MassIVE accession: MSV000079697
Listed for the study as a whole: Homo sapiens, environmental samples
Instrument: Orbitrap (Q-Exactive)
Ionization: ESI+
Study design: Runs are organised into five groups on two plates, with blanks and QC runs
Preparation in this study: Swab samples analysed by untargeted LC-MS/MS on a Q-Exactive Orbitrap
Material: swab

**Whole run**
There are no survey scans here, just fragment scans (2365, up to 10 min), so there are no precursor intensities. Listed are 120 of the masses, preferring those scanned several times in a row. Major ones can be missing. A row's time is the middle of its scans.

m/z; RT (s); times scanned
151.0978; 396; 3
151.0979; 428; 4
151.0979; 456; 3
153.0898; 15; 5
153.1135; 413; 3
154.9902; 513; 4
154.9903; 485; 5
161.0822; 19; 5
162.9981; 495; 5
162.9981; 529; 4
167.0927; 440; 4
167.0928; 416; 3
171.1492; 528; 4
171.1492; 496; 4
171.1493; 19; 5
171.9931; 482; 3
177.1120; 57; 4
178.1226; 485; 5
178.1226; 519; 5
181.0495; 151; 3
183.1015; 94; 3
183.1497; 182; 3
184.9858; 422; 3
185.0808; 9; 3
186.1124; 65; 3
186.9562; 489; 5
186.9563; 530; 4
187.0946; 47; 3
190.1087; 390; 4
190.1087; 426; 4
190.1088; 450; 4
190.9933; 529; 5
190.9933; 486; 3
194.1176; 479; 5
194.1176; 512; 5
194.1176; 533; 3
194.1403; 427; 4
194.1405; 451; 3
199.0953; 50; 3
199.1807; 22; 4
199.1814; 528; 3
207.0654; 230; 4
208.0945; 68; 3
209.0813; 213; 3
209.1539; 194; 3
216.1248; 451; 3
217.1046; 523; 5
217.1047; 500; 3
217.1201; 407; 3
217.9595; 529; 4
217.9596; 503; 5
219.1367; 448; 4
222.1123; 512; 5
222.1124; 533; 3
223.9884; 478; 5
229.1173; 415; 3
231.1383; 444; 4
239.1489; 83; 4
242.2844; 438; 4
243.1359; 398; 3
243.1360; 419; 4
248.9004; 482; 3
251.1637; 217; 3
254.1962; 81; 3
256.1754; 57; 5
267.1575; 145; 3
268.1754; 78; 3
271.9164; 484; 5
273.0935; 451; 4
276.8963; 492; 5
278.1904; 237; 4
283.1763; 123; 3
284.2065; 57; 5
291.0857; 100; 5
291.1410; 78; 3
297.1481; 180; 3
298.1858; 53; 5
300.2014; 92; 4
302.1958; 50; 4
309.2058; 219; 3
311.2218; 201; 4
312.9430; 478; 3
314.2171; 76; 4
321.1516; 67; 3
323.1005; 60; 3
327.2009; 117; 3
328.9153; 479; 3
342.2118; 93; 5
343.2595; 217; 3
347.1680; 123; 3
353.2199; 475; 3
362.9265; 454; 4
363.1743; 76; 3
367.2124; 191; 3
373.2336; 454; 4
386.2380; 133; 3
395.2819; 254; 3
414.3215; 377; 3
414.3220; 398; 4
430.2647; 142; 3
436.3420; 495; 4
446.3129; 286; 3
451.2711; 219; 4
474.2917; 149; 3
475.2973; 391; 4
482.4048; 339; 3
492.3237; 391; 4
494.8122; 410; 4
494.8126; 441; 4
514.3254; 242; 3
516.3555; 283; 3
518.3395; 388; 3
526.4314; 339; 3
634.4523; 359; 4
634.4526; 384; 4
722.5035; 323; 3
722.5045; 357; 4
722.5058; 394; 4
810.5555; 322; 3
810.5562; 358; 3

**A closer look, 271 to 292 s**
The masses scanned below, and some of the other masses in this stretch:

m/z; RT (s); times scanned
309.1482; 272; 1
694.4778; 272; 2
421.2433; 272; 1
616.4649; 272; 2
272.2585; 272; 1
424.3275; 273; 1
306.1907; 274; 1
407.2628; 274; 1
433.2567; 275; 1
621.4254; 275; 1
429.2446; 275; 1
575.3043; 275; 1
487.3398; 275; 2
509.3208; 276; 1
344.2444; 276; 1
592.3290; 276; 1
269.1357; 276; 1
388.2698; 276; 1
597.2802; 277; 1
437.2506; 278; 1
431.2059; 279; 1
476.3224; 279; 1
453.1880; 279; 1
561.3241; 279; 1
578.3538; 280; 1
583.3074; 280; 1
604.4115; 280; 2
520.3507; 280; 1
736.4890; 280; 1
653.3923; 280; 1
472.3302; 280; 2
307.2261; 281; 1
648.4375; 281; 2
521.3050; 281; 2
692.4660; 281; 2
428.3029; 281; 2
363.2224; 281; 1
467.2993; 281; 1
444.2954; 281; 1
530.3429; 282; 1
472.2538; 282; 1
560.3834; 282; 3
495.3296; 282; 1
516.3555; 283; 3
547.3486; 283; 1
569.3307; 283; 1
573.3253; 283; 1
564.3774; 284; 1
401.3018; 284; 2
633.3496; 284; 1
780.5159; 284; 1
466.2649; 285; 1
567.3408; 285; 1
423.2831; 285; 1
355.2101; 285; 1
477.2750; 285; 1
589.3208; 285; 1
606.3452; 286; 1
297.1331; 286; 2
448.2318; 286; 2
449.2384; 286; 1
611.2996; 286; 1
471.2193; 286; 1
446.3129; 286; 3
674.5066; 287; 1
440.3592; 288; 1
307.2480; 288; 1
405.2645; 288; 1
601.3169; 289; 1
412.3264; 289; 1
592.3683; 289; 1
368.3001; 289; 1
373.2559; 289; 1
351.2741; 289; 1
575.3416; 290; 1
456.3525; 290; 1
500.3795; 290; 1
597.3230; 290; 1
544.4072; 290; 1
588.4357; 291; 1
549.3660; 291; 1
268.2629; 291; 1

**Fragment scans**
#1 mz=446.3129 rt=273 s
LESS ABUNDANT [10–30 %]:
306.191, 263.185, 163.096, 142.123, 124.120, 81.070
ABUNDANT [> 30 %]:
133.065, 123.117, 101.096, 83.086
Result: Low-mass fragments fit 142.123 C8H16NO+, 123.117 C9H15+, 101.096 C6H13O+, 83.086 C6H11+, 81.070 C6H9+. Candidate ion formulas, none certain: C23H44NO7+ 0.28. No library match.

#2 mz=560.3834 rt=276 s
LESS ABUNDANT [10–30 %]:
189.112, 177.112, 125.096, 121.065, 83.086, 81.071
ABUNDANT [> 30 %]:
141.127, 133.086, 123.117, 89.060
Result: Low-mass fragments fit 141.127 C9H17O+, 125.096 C8H13O+, 123.117 C9H15+, 121.065 C8H9O+, 89.060 C4H9O2+, 83.086 C6H11+, 81.071 C6H9+. Often a marker: 89.060 (polyethylene glycol unit); isomers are possible. Formula: undetermined. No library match.

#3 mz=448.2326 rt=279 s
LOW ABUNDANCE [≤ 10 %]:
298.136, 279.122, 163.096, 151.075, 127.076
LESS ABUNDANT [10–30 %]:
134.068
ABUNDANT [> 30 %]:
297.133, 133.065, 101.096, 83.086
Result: Likely formula C24H30O7 ([M+NH4]+, ion C24H34NO7+).
Annotated peaks:
- 297.133 C15H21O6+ loss of C9H13NO
- 279.122 C15H19O5+ loss of C9H15NO2
- 163.096 C7H15O4+
- 151.075 C9H11O2+
- 133.065 C9H9O+
- 127.076 C7H11O2+
- 101.096 C6H13O+
- 83.086 C6H11+

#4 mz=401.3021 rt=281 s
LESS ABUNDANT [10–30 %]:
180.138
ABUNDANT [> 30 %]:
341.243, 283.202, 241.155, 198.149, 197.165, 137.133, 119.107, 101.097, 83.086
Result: Likely formula C21H40N2O5 ([M+H]+, ion C21H41N2O5+). A better scan would help confirm this.
Annotated peaks:
- 341.243 C18H33N2O4+ loss of C3H8O
- 283.202 C15H27N2O3+ loss of C6H14O2
- 241.155 C12H21N2O3+ loss of C9H20O2
- 198.149 C11H20NO2+
- 197.165 C11H21N2O+
- 180.138 C11H18NO+
- 137.133 C10H17+
- 119.107 C6H15O2+
- 101.097 C6H13O+
- 83.086 C6H11+

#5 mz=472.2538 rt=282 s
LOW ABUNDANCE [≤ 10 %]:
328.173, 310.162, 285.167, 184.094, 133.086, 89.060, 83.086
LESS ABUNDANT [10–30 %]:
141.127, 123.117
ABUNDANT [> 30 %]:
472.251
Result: Candidate ion formulas, none certain: C23H38NO9+ 0.53. Assuming C23H38NO9+: peaks explained: 141.127 C9H17O+, 123.117 C9H15+, 89.060 C4H9O2+, 83.086 C6H11+. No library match.

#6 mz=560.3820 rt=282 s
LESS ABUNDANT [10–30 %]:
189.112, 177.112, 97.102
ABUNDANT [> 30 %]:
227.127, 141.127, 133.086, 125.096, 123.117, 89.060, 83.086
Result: Low-mass fragments fit 125.096 C8H13O+, 123.117 C9H15+, 97.102 C7H13+, 89.060 C4H9O2+, 83.086 C6H11+. Often a marker: 89.060 (polyethylene glycol unit); isomers are possible. Formula: undetermined. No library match.

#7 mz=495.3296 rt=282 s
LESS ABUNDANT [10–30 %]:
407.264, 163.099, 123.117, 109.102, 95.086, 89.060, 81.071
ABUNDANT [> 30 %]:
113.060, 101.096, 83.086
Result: Low-mass fragments fit 123.117 C9H15+, 113.060 C6H9O2+, 109.102 C8H13+, 101.096 C6H13O+, 95.086 C7H11+, 89.060 C4H9O2+, 83.086 C6H11+, 81.071 C6H9+. Often a marker: 89.060 (polyethylene glycol unit); isomers are possible. Formula: undetermined. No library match.

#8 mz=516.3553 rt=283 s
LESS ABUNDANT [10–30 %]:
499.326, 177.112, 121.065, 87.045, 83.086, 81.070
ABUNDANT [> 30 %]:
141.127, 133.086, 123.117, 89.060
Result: Likely formula C27H46O8 ([M+NH4]+, ion C27H50NO8+).
Annotated peaks:
- 499.326 C27H47O8+ loss of NH3
- 141.127 C9H17O+
- 123.117 C9H15+
- 121.065 C8H9O+
- 87.045 C4H7O2+
- 83.086 C6H11+
- 81.070 C6H9+

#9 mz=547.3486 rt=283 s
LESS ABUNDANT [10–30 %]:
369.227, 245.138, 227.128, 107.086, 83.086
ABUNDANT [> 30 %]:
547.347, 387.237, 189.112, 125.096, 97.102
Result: Likely formula C28H50O10 ([M+H]+, ion C28H51O10+).
Annotated peaks:
- 547.347 C28H51O10+ precursor
- 387.237 C20H35O7+ loss of C8H16O3
- 369.227 C20H33O6+ loss of C8H18O4
- 245.138 C12H21O5+
- 227.128 C12H19O4+
- 189.112 C9H17O4+
- 125.096 C8H13O+
- 107.086 C8H11+
- 97.102 C7H13+
- 83.086 C6H11+

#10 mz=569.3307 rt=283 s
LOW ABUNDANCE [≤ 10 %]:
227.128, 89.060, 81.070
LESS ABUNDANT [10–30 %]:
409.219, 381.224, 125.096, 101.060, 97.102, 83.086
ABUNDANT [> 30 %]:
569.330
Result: Comes out with scan 9, and the two masses fit one molecule, C28H50O10, as [M+H]+ there and [M+Na]+ here. So this ion is probably C28H50NaO10+.
Annotated peaks:
- 569.330 C28H50NaO10+ precursor
- 409.219 C20H34NaO7+ loss of C8H16O3
- 381.224 C19H34NaO6+ loss of C9H16O4
- 227.128 C12H19O4+
- 125.096 C8H13O+
- 101.060 C5H9O2+
- 97.102 C7H13+
- 89.060 C4H9O2+
- 83.086 C6H11+
- 81.070 C6H9+

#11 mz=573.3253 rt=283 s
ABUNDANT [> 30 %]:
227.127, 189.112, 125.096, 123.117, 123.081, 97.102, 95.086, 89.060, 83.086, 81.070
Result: Candidate ion formulas, none certain: C29H49O11+ 0.62; C27H50NaO11+ 0.33. Assuming C29H49O11+: fragments: 227.127 C12H19O4+, 189.112 C9H17O4+, 125.096 C8H13O+, 123.117 C9H15+, 123.081 C8H11O+, 97.102 C7H13+, 95.086 C7H11+, 89.060 C4H9O2+, 83.086 C6H11+, 81.070 C6H9+. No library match.

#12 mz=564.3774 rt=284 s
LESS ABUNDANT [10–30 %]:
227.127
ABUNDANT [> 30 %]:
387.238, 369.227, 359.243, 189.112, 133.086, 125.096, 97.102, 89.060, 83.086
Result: Likely formula C28H50O10 ([M+NH4]+, ion C28H54NO10+).
Annotated peaks:
- 387.238 C20H35O7+ loss of C8H19NO3
- 359.243 C19H35O6+
- 227.127 C12H19O4+
- 189.112 C9H17O4+
- 125.096 C8H13O+
- 97.102 C7H13+
- 89.060 C4H9O2+
- 83.086 C6H11+

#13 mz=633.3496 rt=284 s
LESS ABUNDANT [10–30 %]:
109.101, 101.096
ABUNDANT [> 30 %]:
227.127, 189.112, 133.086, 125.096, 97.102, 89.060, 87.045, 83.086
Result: Low-mass fragments fit 125.096 C8H13O+, 109.101 C8H13+, 101.096 C6H13O+, 97.102 C7H13+, 89.060 C4H9O2+, 87.045 C4H7O2+, 83.086 C6H11+. Often a marker: 89.060 (polyethylene glycol unit); isomers are possible. Candidate ion formulas, none certain: C31H53O13+ 0.20. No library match.

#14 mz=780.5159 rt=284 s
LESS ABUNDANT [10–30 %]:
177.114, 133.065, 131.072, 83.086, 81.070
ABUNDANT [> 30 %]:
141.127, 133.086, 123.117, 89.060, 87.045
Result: Low-mass fragments fit 141.127 C9H17O+, 123.117 C9H15+, 89.060 C4H9O2+, 87.045 C4H7O2+, 83.086 C6H11+, 81.070 C6H9+. Often a marker: 89.060 (polyethylene glycol unit); isomers are possible. Formula: undetermined. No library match.

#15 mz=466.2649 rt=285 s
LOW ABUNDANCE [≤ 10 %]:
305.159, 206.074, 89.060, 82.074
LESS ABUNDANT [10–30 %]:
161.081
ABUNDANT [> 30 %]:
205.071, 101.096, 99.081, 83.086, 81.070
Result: Likely formula C21H36O10 ([M+NH4]+, ion C21H40NO10+).
Annotated peaks:
- 305.159 C14H25O7+ loss of C7H15NO3
- 205.071 C8H13O6+
- 161.081 C7H13O4+
- 101.096 C6H13O+
- 99.081 C6H11O+
- 89.060 C4H9O2+
- 83.086 C6H11+
- 81.070 C6H9+

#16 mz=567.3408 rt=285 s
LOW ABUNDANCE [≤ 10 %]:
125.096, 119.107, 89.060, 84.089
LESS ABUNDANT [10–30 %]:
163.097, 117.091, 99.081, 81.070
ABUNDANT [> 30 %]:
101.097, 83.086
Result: Low-mass fragments fit 125.096 C8H13O+, 119.107 C6H15O2+, 117.091 C6H13O2+, 101.097 C6H13O+, 99.081 C6H11O+, 89.060 C4H9O2+, 83.086 C6H11+, 81.070 C6H9+. Candidate ion formulas, none certain: C26H52N2O9P+ 0.34. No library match.

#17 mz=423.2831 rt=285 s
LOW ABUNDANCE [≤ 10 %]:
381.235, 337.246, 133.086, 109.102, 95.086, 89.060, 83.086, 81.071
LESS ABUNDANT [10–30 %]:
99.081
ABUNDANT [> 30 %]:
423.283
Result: Comes out with scan 4, and together they fit one molecule, C21H40N2O5, as [M+H]+ there and [M+Na]+ here. So this ion is probably C21H40N2NaO5+.
Annotated peaks:
- 423.283 C21H40N2NaO5+ precursor
- 381.235 C18H34N2NaO5+ loss of C3H6
- 337.246 C17H34N2NaO3+ loss of C4H6O2
- 109.102 C8H13+
- 99.081 C6H11O+
- 95.086 C7H11+
- 83.086 C6H11+
- 81.071 C6H9+

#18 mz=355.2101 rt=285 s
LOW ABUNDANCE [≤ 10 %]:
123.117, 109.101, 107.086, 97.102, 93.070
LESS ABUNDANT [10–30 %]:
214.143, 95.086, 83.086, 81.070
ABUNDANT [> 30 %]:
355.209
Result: Low-mass fragments fit 123.117 C9H15+, 109.101 C8H13+, 107.086 C8H11+, 97.102 C7H13+, 95.086 C7H11+, 93.070 C7H9+, 83.086 C6H11+, 81.070 C6H9+. Formula: undetermined. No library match.

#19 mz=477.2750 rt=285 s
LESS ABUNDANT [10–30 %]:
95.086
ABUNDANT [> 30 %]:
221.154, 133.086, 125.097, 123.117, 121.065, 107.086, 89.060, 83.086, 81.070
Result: Low-mass fragments fit 125.097 C8H13O+, 123.117 C9H15+, 121.065 C8H9O+, 107.086 C8H11+, 95.086 C7H11+, 89.060 C4H9O2+, 83.086 C6H11+, 81.070 C6H9+. Often a marker: 89.060 (polyethylene glycol unit); isomers are possible. Formula: undetermined. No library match.

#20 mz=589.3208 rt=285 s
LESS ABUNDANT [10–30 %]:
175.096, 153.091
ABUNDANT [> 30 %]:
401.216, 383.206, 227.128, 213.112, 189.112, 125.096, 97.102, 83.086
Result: Best ion formula, uncertain: C29H49O12+.
Annotated peaks:
- 401.216 C20H33O8+ loss of C9H16O4
- 383.206 C20H31O7+
- 227.128 C12H19O4+
- 213.112 C11H17O4+
- 189.112 C9H17O4+
- 175.096 C8H15O4+
- 153.091 C9H13O2+
- 125.096 C8H13O+
- 97.102 C7H13+
- 83.086 C6H11+

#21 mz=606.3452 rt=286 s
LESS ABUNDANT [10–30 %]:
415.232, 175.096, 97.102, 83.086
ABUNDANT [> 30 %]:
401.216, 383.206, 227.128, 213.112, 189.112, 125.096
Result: Best ion formula, uncertain: C29H52NO12+.
Annotated peaks:
- 415.232 C21H35O8+ loss of C8H17NO4
- 401.216 C20H33O8+
- 383.206 C20H31O7+
- 227.128 C12H19O4+
- 213.112 C11H17O4+
- 189.112 C9H17O4+
- 175.096 C8H15O4+
- 125.096 C8H13O+
- 97.102 C7H13+
- 83.086 C6H11+

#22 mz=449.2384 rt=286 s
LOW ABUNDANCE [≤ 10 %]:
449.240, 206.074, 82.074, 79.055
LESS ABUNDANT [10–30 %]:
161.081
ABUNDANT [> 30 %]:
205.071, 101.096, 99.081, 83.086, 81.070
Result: Appears at about the same time as scan 15, and the two masses fit one molecule, C21H36O10, as [M+NH4]+ there and [M+H]+ here. So this ion is probably C21H37O10+.
Annotated peaks:
- 449.240 C21H37O10+ precursor
- 205.071 C8H13O6+
- 161.081 C7H13O4+
- 101.096 C6H13O+
- 99.081 C6H11O+
- 83.086 C6H11+
- 81.070 C6H9+
- 79.055 C6H7+

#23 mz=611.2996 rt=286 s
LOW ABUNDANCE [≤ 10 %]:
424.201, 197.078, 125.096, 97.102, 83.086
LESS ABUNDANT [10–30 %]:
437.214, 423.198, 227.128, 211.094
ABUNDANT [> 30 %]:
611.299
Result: Low-mass fragments fit 125.096 C8H13O+, 97.102 C7H13+, 83.086 C6H11+. Formula: undetermined. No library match.

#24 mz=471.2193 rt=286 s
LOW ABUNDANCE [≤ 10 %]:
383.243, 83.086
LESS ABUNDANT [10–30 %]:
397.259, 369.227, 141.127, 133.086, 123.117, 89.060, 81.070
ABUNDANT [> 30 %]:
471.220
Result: Elutes with scan 15, and the two masses fit one molecule, C21H36O10, as [M+NH4]+ there and [M+Na]+ here. So this ion is probably C21H36NaO10+.
Annotated peaks:
- 471.220 C21H36NaO10+ precursor
- 369.227 C20H33O6+ loss of CH3NaO4
- 141.127 C9H17O+
- 123.117 C9H15+
- 89.060 C4H9O2+
- 83.086 C6H11+
- 81.070 C6H9+

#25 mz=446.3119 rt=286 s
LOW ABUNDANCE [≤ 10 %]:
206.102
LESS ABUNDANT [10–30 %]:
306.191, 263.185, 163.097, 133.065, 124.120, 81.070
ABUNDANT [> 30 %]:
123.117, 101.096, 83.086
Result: Best ion formula, uncertain: C23H44NO7+. Another ion of the same compound would help confirm this.
Annotated peaks:
- 306.191 C14H28NO6+ loss of C9H16O
- 263.185 C13H27O5+ loss of C10H17NO2
- 206.102 C8H16NO5+
- 163.097 C7H15O4+
- 133.065 C9H9O+
- 123.117 C9H15+
- 101.096 C6H13O+
- 83.086 C6H11+
- 81.070 C6H9+

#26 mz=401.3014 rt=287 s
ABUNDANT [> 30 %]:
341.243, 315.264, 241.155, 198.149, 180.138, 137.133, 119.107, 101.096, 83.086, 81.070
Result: Likely formula C21H40N2O5 ([M+H]+, ion C21H41N2O5+). Class: Carboxylic acids and derivatives. A better scan would help confirm this.
Annotated peaks:
- 341.243 C18H33N2O4+ loss of C3H8O
- 315.264 C17H35N2O3+ loss of C4H6O2
- 241.155 C12H21N2O3+ loss of C9H20O2
- 198.149 C11H20NO2+
- 180.138 C11H18NO+
- 137.133 C10H17+
- 119.107 C6H15O2+
- 101.096 C6H13O+
- 83.086 C6H11+
- 81.070 C6H9+

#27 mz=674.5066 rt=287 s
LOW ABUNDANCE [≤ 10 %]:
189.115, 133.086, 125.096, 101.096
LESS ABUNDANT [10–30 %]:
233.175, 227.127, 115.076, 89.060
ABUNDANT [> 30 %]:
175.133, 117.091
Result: [M+NH4]+ of C33H68O12; best candidate, uncertain: PPG (11), CC(O)COC(C)COC(C)COC(C)COC(C)COC(C)COC(C)COC(C)COC(C)COC(C)COC(C)CO. Class: Organooxygen compounds.
Structure candidates for C33H68O12 [M+NH4]+, most likely first:
- 51% PPG (11), CC(O)COC(C)COC(C)COC(C)COC(C)COC(C)COC(C)COC(C)COC(C)COC(C)COC(C)CO
- 49% something else
Annotated peaks:
- 233.175 C12H25O4+
- 227.127 C12H19O4+
- 175.133 C9H19O3+
- 125.096 C8H13O+
- 117.091 C6H13O2+
- 115.076 C6H11O2+
- 101.096 C6H13O+
- 89.060 C4H9O2+

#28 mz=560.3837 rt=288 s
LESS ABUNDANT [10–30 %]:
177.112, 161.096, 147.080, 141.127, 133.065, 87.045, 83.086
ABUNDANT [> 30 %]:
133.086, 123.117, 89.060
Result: Low-mass fragments fit 123.117 C9H15+, 89.060 C4H9O2+, 87.045 C4H7O2+, 83.086 C6H11+. Often a marker: 89.060 (polyethylene glycol unit); isomers are possible. Formula: undetermined. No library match.

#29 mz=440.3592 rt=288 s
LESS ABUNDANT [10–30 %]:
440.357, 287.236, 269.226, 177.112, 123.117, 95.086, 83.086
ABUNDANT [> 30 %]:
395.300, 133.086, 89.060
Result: Low-mass fragments fit 123.117 C9H15+, 95.086 C7H11+, 89.060 C4H9O2+, 83.086 C6H11+. Often a marker: 89.060 (polyethylene glycol unit); isomers are possible. Formula: undetermined. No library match.

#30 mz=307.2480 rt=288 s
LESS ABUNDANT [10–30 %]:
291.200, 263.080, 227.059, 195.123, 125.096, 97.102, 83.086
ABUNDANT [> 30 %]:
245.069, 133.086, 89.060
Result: Likely formula C16H34O5 ([M+H]+, ion C16H35O5+).
Structure candidates for C16H34O5 [M+H]+, most likely first:
- 34% CCCCCCCCOCCOCCOCCOCCO
- 66% something else
Annotated peaks:
- 195.123 C8H19O5+ loss of C8H16
- 125.096 C8H13O+
- 97.102 C7H13+
- 89.060 C4H9O2+
- 83.086 C6H11+

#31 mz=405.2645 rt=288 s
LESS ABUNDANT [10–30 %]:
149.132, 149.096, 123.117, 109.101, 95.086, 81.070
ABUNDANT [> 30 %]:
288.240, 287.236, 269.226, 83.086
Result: Likely formula C24H36O5 ([M+H]+, ion C24H37O5+).
Annotated peaks:
- 287.236 C20H31O+ loss of C4H6O4
- 269.226 C20H29+ loss of C4H8O5
- 149.132 C11H17+
- 149.096 C10H13O+
- 123.117 C9H15+
- 109.101 C8H13+
- 95.086 C7H11+
- 83.086 C6H11+
- 81.070 C6H9+

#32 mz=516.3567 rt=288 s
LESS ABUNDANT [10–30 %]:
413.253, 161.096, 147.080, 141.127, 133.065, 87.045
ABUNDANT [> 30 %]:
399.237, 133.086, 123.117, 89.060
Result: Low-mass fragments fit 141.127 C9H17O+, 123.117 C9H15+, 89.060 C4H9O2+, 87.045 C4H7O2+. Often a marker: 89.060 (polyethylene glycol unit); isomers are possible. Formula: undetermined. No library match.

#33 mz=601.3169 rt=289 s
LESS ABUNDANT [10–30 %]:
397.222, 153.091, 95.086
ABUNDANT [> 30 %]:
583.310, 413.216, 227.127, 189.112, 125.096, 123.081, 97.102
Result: Low-mass fragments fit 125.096 C8H13O+, 123.081 C8H11O+, 97.102 C7H13+, 95.086 C7H11+. Candidate ion formulas, none certain: C32H50NaO7S+ 0.29. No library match.

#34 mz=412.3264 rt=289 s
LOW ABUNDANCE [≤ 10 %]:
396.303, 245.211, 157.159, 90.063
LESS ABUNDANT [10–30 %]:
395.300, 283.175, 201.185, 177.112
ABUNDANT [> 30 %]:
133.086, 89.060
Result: Likely formula C20H42O7 ([M+NH4]+, ion C20H46NO7+). Class: Organooxygen compounds.
Structure candidates for C20H42O7 [M+NH4]+, most likely first:
- 38% CCCCCCCCOCCOCCOCCOCCOCCOCCO
- 4% CCCCC(CC)COCCOCCOCCOCCOCCOCCO
- 58% something else
Annotated peaks:
- 395.300 C20H43O7+ loss of NH3
- 283.175 C12H27O7+ loss of C8H19N
- 201.185 C12H25O2+
- 177.112 C8H17O4+
- 157.159 C10H21O+
- 89.060 C4H9O2+

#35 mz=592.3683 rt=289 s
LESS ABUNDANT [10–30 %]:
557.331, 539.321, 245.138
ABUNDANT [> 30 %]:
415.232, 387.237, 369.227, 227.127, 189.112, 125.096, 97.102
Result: Likely formula C29H50O11 ([M+NH4]+, ion C29H54NO11+).
Annotated peaks:
- 557.331 C29H49O10+ loss of H2O + NH3
- 539.321 C29H47O9+ loss of 2 H2O + NH3
- 415.232 C21H35O8+ loss of C8H19NO3
- 387.237 C20H35O7+
- 369.227 C20H33O6+
- 245.138 C12H21O5+
- 227.127 C12H19O4+
- 189.112 C9H17O4+
- 125.096 C8H13O+
- 97.102 C7H13+

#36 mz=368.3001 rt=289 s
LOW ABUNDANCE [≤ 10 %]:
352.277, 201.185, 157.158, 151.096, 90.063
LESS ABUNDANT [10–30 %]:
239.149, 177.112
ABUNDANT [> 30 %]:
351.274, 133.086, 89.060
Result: Likely formula C18H38O6 ([M+NH4]+, ion C18H42NO6+). Class: Organooxygen compounds.
Structure candidates for C18H38O6 [M+NH4]+, most likely first:
- 29% 3,6,9,12,15-Pentaoxatricosan-1-ol, CCCCCCCCOCCOCCOCCOCCOCCO
- 11% CCC(C)CCCCOCCOCCOCCOCCOCCO
- 60% something else
Annotated peaks:
- 351.274 C18H39O6+ loss of NH3
- 239.149 C10H23O6+ loss of C8H19N
- 201.185 C12H25O2+
- 177.112 C8H17O4+
- 157.158 C10H21O+
- 151.096 C6H15O4+
- 89.060 C4H9O2+

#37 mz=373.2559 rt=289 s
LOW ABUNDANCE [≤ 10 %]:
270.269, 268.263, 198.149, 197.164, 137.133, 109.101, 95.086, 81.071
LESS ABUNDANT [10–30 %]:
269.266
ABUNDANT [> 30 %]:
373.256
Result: Elutes with scan 36, and together they fit one molecule, C18H38O6, as [M+NH4]+ there and [M+Na]+ here. The ion is then C18H38NaO6+.

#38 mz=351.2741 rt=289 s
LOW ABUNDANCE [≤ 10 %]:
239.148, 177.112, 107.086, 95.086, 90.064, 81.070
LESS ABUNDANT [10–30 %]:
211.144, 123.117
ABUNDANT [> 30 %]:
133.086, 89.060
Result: Elutes with scan 36, and the two masses fit one molecule, C18H38O6, as [M+NH4]+ there and [M+H]+ here. That would make the ion C18H39O6+.
Annotated peaks:
- 239.148 C10H23O6+ loss of C8H16
- 177.112 C8H17O4+ loss of C10H22O2
- 123.117 C9H15+
- 107.086 C8H11+
- 95.086 C7H11+
- 89.060 C4H9O2+
- 81.070 C6H9+

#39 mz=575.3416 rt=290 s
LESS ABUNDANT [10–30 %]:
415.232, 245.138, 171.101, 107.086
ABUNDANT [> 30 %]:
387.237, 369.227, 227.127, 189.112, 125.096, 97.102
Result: Comes out with scan 35, and together they fit one molecule, C29H50O11, as [M+NH4]+ there and [M+H]+ here. That would make the ion C29H51O11+.
Annotated peaks:
- 415.232 C21H35O8+ loss of C8H16O3
- 387.237 C20H35O7+ loss of C9H16O4
- 369.227 C20H33O6+
- 245.138 C12H21O5+
- 227.127 C12H19O4+
- 189.112 C9H17O4+
- 171.101 C9H15O3+
- 125.096 C8H13O+
- 107.086 C8H11+
- 97.102 C7H13+

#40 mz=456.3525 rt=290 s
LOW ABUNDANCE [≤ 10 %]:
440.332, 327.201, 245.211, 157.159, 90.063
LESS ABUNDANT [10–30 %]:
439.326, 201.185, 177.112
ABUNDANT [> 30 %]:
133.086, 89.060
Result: Likely formula C22H46O8 ([M+NH4]+, ion C22H50NO8+). Class: Organooxygen compounds.
Structure candidates for C22H46O8 [M+NH4]+, most likely first:
- 50% CCCCCCCCOCCOCCOCCOCCOCCOCCOCCO
- 7% CCCCC(CC)COCCOCCOCCOCCOCCOCCOCCO
- 43% something else
Annotated peaks:
- 439.326 C22H47O8+ loss of NH3
- 327.201 C14H31O8+ loss of C8H19N
- 245.211 C14H29O3+
- 201.185 C12H25O2+
- 177.112 C8H17O4+
- 157.159 C10H21O+
- 89.060 C4H9O2+

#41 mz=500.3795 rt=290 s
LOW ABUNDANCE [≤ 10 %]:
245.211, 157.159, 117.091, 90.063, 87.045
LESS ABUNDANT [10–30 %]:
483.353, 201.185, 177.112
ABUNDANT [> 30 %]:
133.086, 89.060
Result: Likely formula C24H50O9 ([M+NH4]+, ion C24H54NO9+). Class: Organooxygen compounds.
Structure candidates for C24H50O9 [M+NH4]+, most likely first:
- 37% CCCCCCCCOCCOCCOCCOCCOCCOCCOCCOCCO
- 63% something else
Annotated peaks:
- 483.353 C24H51O9+ loss of NH3
- 245.211 C14H29O3+
- 201.185 C12H25O2+
- 177.112 C8H17O4+
- 157.159 C10H21O+
- 117.091 C6H13O2+
- 89.060 C4H9O2+
- 87.045 C4H7O2+

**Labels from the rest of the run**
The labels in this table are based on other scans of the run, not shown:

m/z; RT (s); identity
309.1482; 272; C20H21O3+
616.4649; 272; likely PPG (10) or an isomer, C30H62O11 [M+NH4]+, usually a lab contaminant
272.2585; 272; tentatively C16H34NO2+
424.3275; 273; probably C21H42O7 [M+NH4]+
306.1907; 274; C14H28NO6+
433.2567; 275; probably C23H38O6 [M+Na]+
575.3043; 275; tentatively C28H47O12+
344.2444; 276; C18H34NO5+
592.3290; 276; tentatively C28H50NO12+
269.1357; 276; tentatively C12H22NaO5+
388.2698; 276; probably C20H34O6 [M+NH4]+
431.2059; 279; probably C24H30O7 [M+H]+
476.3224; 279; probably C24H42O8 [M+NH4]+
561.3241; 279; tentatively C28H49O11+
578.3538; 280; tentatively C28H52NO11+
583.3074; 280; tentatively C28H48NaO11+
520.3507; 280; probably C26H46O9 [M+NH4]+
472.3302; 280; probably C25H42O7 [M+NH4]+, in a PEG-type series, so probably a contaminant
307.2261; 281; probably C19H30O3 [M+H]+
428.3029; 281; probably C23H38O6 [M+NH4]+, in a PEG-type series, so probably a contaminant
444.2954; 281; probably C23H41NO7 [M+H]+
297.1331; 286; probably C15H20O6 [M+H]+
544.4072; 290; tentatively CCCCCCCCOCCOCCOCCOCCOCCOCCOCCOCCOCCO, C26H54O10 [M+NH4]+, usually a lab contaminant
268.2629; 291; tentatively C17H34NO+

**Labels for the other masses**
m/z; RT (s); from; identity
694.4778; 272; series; likely an ethoxylated polymer, one of a series 44.026 Da apart in neutral mass
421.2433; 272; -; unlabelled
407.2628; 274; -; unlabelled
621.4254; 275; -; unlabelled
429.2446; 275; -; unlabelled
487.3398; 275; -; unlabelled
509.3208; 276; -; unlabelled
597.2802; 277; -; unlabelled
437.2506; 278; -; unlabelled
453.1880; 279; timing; probably [M+Na]+ of the molecule that gives 431.2059 (C24H30O7)
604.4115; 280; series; likely an ethoxylated polymer, one of a series 44.026 Da apart in neutral mass
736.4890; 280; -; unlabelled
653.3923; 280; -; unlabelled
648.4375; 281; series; likely an ethoxylated polymer, one of a series 44.026 Da apart in neutral mass
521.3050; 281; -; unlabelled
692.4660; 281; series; likely an ethoxylated polymer, one of a series 44.026 Da apart in neutral mass
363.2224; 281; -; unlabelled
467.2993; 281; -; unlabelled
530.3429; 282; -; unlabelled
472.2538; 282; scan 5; unlabelled
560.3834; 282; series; likely an ethoxylated polymer, one of a series 44.026 Da apart in neutral mass
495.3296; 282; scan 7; unlabelled
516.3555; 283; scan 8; probably C27H46O8 [M+NH4]+, in a PEG-type series, so probably a contaminant
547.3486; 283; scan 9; probably C28H50O10 [M+H]+
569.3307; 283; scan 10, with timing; probably [M+Na]+ of the molecule that gives 547.3486 (C28H50O10)
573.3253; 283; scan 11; unlabelled
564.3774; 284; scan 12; probably C28H50O10 [M+NH4]+
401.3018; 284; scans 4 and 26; probably C21H40N2O5 [M+H]+
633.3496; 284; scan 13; unlabelled
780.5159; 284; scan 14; unlabelled
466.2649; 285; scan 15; probably C21H36O10 [M+NH4]+
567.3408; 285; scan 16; unlabelled
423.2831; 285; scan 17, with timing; probably [M+Na]+ of the molecule that gives 401.3018 (C21H40N2O5)
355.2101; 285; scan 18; unlabelled
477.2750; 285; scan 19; unlabelled
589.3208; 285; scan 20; tentatively C29H49O12+
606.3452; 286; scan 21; tentatively C29H52NO12+
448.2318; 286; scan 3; probably C24H30O7 [M+NH4]+
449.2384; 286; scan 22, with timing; probably [M+H]+ of the molecule that gives 466.2649 (C21H36O10)
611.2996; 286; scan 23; unlabelled
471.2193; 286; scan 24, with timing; probably [M+Na]+ of the molecule that gives 466.2649 (C21H36O10)
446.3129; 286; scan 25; tentatively C23H44NO7+, in a PEG-type series, so probably a contaminant
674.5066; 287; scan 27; tentatively PPG (11), C33H68O12 [M+NH4]+, usually a lab contaminant
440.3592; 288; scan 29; unlabelled
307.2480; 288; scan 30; probably C16H34O5 [M+H]+
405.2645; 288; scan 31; probably C24H36O5 [M+H]+
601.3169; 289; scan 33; unlabelled
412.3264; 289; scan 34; probably C20H42O7 [M+NH4]+, in a PEG-type series, so probably a contaminant
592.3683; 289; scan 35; probably C29H50O11 [M+NH4]+
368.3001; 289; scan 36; probably C18H38O6 [M+NH4]+, in a PEG-type series, so probably a contaminant
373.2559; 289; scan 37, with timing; probably [M+Na]+ of the molecule that gives 368.3001 (C18H38O6), in a PEG-type series, so probably a contaminant
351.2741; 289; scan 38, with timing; probably [M+H]+ of the molecule that gives 368.3001 (C18H38O6), in a PEG-type series, so probably a contaminant
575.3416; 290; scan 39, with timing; probably [M+H]+ of the molecule that gives 592.3683 (C29H50O11)
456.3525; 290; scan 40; probably C22H46O8 [M+NH4]+, in a PEG-type series, so probably a contaminant
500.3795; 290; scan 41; probably C24H50O9 [M+NH4]+, in a PEG-type series, so probably a contaminant
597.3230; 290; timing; probably [M+Na]+ of the molecule that gives 592.3683 (C29H50O11)
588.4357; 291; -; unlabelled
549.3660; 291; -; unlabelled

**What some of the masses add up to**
- At 279 s, 2 masses probably come from one molecule, C24H30O7: 431.2059 [M+H]+ and 453.1880 [M+Na]+.
- At 283 s, 2 masses probably come from one molecule, C28H50O10: 547.3486 [M+H]+ and 569.3307 [M+Na]+.
- At 284 s, 2 masses probably come from one molecule, C21H40N2O5: 401.3018 [M+H]+ and 423.2831 [M+Na]+.
- At 285 s, 3 masses probably come from one molecule, C21H36O10: 466.2649 [M+NH4]+, 449.2384 [M+H]+ and 471.2193 [M+Na]+.
- At 289 s, 3 masses probably come from one molecule, C29H50O11: 592.3683 [M+NH4]+, 575.3416 [M+H]+ and 597.3230 [M+Na]+.
- At 289 s, 3 masses probably come from one molecule, C18H38O6, in a PEG-type series, so probably a contaminant: 368.3001 [M+NH4]+, 351.2741 [M+H]+ and 373.2559 [M+Na]+.